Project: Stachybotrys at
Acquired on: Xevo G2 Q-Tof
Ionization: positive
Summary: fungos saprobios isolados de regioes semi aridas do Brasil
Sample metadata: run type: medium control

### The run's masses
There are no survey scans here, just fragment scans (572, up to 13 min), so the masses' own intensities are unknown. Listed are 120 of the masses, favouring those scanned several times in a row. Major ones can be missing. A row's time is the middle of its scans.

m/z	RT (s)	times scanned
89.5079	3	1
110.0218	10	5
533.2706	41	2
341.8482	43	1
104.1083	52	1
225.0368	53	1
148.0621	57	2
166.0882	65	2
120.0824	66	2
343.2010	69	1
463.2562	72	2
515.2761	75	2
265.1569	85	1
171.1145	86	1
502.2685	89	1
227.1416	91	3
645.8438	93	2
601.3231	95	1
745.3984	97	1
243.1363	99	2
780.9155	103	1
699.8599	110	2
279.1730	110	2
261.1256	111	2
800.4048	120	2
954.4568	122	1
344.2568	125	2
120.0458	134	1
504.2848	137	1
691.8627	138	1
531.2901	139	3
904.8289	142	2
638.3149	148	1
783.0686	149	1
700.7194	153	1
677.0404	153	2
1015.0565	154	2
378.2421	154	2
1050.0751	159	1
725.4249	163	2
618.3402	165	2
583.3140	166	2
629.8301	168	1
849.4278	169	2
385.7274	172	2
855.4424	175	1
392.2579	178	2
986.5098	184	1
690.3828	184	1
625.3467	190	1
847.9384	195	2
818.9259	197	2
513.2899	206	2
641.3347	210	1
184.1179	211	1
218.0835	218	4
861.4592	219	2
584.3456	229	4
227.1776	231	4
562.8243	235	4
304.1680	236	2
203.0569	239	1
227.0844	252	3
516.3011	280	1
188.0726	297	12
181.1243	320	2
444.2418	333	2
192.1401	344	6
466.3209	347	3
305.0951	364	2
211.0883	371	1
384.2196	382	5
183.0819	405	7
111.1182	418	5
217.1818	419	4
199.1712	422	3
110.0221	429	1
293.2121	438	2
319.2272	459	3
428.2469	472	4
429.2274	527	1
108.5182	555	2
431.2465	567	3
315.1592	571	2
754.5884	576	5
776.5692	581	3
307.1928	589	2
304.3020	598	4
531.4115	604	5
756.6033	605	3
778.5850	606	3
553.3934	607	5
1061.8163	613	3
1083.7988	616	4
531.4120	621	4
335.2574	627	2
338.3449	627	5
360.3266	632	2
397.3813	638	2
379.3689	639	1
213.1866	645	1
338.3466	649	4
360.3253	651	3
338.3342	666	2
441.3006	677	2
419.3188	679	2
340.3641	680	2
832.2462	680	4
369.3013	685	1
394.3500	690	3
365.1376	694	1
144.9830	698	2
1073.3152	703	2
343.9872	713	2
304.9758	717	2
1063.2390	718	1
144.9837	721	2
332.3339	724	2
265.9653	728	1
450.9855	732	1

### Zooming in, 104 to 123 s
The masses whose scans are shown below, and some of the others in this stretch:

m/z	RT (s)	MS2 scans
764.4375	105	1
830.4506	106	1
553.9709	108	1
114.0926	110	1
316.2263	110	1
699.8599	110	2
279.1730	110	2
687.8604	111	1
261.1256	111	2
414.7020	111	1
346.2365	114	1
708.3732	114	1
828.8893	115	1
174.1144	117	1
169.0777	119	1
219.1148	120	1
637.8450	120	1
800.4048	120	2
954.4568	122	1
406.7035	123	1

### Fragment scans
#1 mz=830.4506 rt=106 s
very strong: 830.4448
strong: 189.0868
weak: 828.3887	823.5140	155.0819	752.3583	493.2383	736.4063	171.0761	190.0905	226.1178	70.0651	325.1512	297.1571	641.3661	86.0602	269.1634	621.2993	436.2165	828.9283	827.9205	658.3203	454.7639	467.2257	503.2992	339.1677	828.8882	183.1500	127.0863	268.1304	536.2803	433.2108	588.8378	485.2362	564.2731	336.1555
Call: Fragments with one fitting formula: 86.0602 C4H8NO+, 70.0651 C4H8N+. No formula scored well. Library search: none.

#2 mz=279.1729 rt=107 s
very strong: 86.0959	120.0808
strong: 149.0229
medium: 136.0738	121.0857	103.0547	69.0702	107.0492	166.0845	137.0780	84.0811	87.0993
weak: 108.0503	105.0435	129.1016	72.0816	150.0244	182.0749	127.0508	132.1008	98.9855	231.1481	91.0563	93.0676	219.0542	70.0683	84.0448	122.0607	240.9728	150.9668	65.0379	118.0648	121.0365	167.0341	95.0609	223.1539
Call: C15H23N2O3+; most likely C15H22N2O3 as [M+H]+. No structure assigned. Class: Carboxylic acids and derivatives.
Annotated peaks: 69.0702: C5H9+; 72.0816: C4H10N+; 84.0811: C5H10N+; 86.0959: C5H12N+; 103.0547: C8H7+; 105.0435: C6H5N2+; 107.0492: C7H7O+; 120.0808: C8H10N+; 129.1016: C6H13N2O+; 149.0229: C8H5O3+; 166.0845: C9H12NO2+
Chance of each structure for C15H22N2O3 [M+H]+: H-Leu-Phe-OH, CC(C)CC(N)C(=O)NC(Cc1ccccc1)C(=O)O: 12%; H-Ile-Phe, CCC(C)C(N)C(=O)NC(Cc1ccccc1)C(=O)O: 5%; not listed: 83%

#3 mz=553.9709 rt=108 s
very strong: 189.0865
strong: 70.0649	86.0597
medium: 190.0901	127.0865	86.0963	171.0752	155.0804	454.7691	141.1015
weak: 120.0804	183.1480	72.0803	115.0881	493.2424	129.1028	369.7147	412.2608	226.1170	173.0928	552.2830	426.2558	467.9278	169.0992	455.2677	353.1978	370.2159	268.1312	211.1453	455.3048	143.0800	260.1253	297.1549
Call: Fragments with one fitting formula: 171.0752 C7H11N2O3+, 127.0865 C6H11N2O+, 86.0963 C5H12N+, 86.0597 C4H8NO+, 70.0649 C4H8N+. No formula scored well. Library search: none.

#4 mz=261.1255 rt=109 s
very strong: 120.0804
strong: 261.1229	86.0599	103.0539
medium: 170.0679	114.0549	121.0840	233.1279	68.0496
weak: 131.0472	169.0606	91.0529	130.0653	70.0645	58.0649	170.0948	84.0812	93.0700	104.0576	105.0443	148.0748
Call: Tentatively cyclo(Phe-4-Hyp), O=C1C(Cc2ccccc2)N=C(O)C2CC(O)CN12 (C14H16N2O3, [M+H]+). Class: Carboxylic acids and derivatives.
Annotated peaks: 68.0496: C4H6N+; 86.0599: C4H8NO+; 103.0539: C8H7+; 114.0549: C5H8NO2+; 120.0804: C8H10N+; 169.0606: C7H9N2O3+ (C7H8 lost); 170.0679: C7H10N2O3+•; 233.1279: C13H17N2O2+ (CO lost); 261.1229: C14H17N2O3+ (precursor)
Chance of each structure for C14H16N2O3 [M+H]+: cyclo(Phe-4-Hyp), O=C1C(Cc2ccccc2)N=C(O)C2CC(O)CN12: 69%; cyclo(-L-Phe-D-6-Hyp), O=C1C(Cc2ccccc2)N=C(O)C2(O)CCCN12: 10%; not listed: 21%

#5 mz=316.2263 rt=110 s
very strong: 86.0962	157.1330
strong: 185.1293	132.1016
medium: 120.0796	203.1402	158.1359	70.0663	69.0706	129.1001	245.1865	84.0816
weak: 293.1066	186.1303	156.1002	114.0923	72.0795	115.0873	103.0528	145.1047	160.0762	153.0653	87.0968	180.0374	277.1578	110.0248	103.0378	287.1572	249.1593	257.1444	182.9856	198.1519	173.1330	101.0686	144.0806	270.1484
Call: C15H30N3O4+; most likely C15H29N3O4 as [M+H]+. No structure assigned.
Annotated peaks: 69.0706: C5H9+; 84.0816: C5H10N+; 86.0962: C5H12N+; 120.0796: C8H10N+; 132.1016: C6H14NO2+; 156.1002: C8H14NO2+; 157.1330: C8H17N2O+; 203.1402: C12H17N3+•; 245.1865: C12H25N2O3+ (C3H5NO lost)
Chance of each structure for C15H29N3O4 [M+H]+: Ala-Ile-Ile, CCC(C)C(NC(=O)C(NC(=O)C(C)N)C(C)CC)C(=O)O: 8%; Ala-Ile-Leu, CCC(C)C(NC(=O)C(C)N)C(=O)NC(CC(C)C)C(=O)O: 6%; Ala-Leu-Ile, CCC(C)C(NC(=O)C(CC(C)C)NC(=O)C(C)N)C(=O)O: 5%; Ala-Leu-Leu, CC(C)CC(NC(=O)C(CC(C)C)NC(=O)C(C)N)C(=O)O: 3%; not listed: 78%

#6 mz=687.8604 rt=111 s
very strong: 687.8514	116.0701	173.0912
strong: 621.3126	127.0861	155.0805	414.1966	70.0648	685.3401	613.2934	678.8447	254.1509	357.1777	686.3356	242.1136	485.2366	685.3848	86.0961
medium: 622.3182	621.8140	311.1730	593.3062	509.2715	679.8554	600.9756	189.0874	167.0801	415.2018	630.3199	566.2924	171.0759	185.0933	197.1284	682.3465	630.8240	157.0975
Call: Fragments with one fitting formula: 116.0701 C5H10NO2+, 86.0961 C5H12N+, 70.0648 C4H8N+. No formula scored well. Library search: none.

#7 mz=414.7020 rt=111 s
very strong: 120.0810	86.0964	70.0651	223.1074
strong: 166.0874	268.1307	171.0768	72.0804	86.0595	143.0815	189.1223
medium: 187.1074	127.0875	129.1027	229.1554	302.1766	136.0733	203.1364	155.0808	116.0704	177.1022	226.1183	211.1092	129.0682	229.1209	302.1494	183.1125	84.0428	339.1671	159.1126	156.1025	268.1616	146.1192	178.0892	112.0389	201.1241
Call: Fragments with one fitting formula: 129.1027 C6H13N2O+, 120.0810 C8H10N+, 116.0704 C5H10NO2+, 112.0389 C5H6NO2+, 86.0964 C5H12N+, 86.0595 C4H8NO+, 72.0804 C4H10N+, 70.0651 C4H8N+. No formula scored well. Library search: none.

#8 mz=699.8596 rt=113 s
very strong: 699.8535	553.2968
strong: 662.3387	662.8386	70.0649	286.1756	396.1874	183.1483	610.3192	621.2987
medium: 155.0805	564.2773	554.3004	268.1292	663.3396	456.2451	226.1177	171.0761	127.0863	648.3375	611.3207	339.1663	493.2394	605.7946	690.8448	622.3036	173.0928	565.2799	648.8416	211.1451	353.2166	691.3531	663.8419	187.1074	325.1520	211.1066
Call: Fragments with one fitting formula: 70.0649 C4H8N+. No formula scored well. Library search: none.

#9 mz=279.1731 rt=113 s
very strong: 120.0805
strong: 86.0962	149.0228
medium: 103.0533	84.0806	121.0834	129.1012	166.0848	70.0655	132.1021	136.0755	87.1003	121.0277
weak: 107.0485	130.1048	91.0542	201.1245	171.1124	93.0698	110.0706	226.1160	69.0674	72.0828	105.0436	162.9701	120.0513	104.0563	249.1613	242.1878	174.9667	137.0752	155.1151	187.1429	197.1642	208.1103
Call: Level 3: C15H22N2O3 | [M+H]+ | H-Leu-Phe-OH or isomer | CC(C)CC(N)C(=O)NC(Cc1ccccc1)C(=O)O Alternative with the same formula: Phenylalanylisoleucine (CCC(C)C(NC(=O)C(N)Cc1ccccc1)C(=O)O). Compound class: Organic acids and derivatives / Carboxylic acids and derivatives.
Annotated peaks: 70.0655: C4H8N+; 84.0806: C5H10N+; 86.0962: C5H12N+; 93.0698: C7H9+; 120.0805: C8H10N+; 129.1012: C6H13N2O+; 132.1021: C6H14NO2+; 136.0755: C8H10NO+; 149.0228: C8H5O3+; 166.0848: C9H12NO2+

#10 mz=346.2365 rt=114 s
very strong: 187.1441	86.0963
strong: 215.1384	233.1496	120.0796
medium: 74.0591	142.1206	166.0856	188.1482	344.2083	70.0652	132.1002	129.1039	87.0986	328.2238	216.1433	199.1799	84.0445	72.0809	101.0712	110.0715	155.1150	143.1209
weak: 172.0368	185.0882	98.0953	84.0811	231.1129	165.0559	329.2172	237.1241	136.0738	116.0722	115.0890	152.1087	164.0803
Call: Candidate ion formulas, none certain: C16H32N3O5+ 0.51. If right, neutral C16H31N3O5, [M+H]+. If C16H32N3O5+: assigned product ions: 328.2238 C16H30N3O4+, 233.1496 C10H21N2O4+, 215.1384 C10H19N2O3+, 199.1799 C11H23N2O+, 187.1441 C9H19N2O2+, 166.0856 C9H12NO2+, 120.0796 C8H10N+, 110.0715 C5H8N3+, 101.0712 C4H9N2O+, 98.0953 C6H12N+, 86.0963 C5H12N+, 84.0811 C5H10N+, 84.0445 C4H6NO+, 74.0591 C3H8NO+, 72.0809 C4H10N+, 70.0652 C4H8N+. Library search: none. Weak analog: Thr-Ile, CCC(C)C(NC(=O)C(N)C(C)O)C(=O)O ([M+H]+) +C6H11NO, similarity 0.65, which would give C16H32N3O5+.

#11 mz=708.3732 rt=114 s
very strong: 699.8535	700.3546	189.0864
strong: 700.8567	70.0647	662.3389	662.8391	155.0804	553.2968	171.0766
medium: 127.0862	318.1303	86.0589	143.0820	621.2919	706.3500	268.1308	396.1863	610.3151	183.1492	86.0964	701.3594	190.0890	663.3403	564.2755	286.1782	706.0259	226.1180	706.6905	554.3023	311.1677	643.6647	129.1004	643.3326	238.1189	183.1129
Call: Fragments with one fitting formula: 86.0964 C5H12N+, 86.0589 C4H8NO+, 70.0647 C4H8N+. No formula scored well. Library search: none.

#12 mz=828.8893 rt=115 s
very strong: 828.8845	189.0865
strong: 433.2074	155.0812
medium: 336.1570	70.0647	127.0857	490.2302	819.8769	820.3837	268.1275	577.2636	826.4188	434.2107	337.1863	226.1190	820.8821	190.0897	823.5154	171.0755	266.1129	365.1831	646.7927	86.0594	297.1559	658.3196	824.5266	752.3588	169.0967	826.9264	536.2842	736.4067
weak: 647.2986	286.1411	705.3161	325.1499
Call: Fragments with one fitting formula: 171.0755 C7H11N2O3+, 86.0594 C4H8NO+, 70.0647 C4H8N+. No formula scored well. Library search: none.

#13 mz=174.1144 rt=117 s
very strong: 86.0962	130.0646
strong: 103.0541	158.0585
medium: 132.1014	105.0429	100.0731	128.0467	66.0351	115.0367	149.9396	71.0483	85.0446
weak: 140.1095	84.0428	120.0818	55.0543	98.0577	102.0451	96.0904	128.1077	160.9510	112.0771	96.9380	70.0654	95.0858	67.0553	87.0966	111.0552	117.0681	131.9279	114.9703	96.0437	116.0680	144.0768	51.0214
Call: C8H16NO3+; most likely C8H15NO3 as [M+H]+. No structure assigned. Class: Carboxylic acids and derivatives.
Annotated peaks: 55.0543: C4H7+; 71.0483: C4H7O+; 86.0962: C5H12N+ (C3H4O3 lost); 103.0541: C8H7+; 132.1014: C6H14NO2+ (C2H2O lost)
Chance of each structure for C8H15NO3 [M+H]+: N-acetyl-l-leucine, CC(=O)NC(CC(C)C)C(=O)O: 32%; N-Acetyl-allo-isoleucine, CCC(C)C(NC(C)=O)C(=O)O: 9%; N-acetyl-d-norleucine, CCCCC(NC(C)=O)C(=O)O: 6%; not listed: 53%

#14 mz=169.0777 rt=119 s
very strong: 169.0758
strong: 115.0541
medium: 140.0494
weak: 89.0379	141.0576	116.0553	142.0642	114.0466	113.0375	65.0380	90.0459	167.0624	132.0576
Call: Neutral formula C11H8N2 ([M+H]+); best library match Norharman, SMILES c1ccc2c(c1)[nH]c1cnccc12. Compound class: Organoheterocyclic compounds / Indoles and derivatives.
Annotated peaks: 113.0375: C9H5+ (C2H4N2 lost); 115.0541: C9H7+ (C2H2N2 lost); 140.0494: C10H6N+ (CH3N lost); 141.0576: C10H7N+•; 142.0642: C10H8N+ (HCN lost); 169.0758: C11H9N2+ (precursor)

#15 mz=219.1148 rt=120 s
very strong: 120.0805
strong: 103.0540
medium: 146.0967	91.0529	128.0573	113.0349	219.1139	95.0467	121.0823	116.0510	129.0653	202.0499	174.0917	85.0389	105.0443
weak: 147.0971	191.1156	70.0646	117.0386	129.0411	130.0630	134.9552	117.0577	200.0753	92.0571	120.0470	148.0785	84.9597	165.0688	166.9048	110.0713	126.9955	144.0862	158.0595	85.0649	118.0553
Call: C12H15N2O2+; most likely C12H14N2O2 as [M+H]+. No structure assigned. Class: Carboxylic acids and derivatives.
Annotated peaks: 70.0646: C4H8N+; 85.0389: C3H5N2O+; 91.0529: C7H7+; 103.0540: C8H7+; 105.0443: C6H5N2+; 113.0349: C4H5N2O2+; 120.0805: C8H10N+ (C4H5NO2 lost); 129.0653: C5H9N2O2+ (C7H6 lost); 146.0967: C10H12N+ (C2H3NO2 lost); 174.0917: C11H12NO+ (CH3NO lost); 219.1139: C12H15N2O2+ (precursor)
Chance of each structure for C12H14N2O2 [M+H]+: Cyclo(L-Phe-Ala), CC1NC(=O)C(Cc2ccccc2)NC1=O: 45%; not listed: 55%

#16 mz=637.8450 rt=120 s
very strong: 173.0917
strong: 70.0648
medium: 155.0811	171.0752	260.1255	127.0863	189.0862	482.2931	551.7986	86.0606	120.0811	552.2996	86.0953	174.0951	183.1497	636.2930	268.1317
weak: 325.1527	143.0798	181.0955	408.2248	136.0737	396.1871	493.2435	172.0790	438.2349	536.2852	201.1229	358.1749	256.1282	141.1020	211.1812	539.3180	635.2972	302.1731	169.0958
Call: Fragments with one fitting formula: 171.0752 C7H11N2O3+, 120.0811 C8H10N+, 86.0953 C5H12N+, 86.0606 C4H8NO+, 70.0648 C4H8N+. No formula scored well. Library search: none.

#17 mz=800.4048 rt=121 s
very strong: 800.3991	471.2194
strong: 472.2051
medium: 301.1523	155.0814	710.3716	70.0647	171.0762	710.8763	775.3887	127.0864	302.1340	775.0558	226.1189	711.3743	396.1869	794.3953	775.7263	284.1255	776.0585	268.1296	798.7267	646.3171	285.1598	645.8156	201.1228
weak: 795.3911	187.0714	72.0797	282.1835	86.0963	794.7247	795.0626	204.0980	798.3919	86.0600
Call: Fragments with one fitting formula: 86.0963 C5H12N+, 86.0600 C4H8NO+, 72.0797 C4H10N+, 70.0647 C4H8N+. No formula scored well. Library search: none.

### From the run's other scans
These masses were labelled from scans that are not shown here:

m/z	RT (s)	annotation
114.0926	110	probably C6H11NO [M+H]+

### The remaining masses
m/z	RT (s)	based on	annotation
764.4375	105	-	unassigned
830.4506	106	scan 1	unassigned
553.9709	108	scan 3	unassigned
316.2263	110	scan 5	probably C15H29N3O4 [M+H]+
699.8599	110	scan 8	unassigned
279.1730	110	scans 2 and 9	tentatively H-Leu-Phe-OH or an isomer, C15H22N2O3 [M+H]+
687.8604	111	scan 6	unassigned
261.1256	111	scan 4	tentatively cyclo(Phe-4-Hyp), C14H16N2O3 [M+H]+
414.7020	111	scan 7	unassigned
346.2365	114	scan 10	unassigned
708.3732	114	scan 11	unassigned
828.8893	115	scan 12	unassigned
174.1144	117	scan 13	probably C8H15NO3 [M+H]+
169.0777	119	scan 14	putatively Norharman, C11H8N2 [M+H]+
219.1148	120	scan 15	probably C12H14N2O2 [M+H]+
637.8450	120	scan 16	unassigned
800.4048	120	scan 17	unassigned
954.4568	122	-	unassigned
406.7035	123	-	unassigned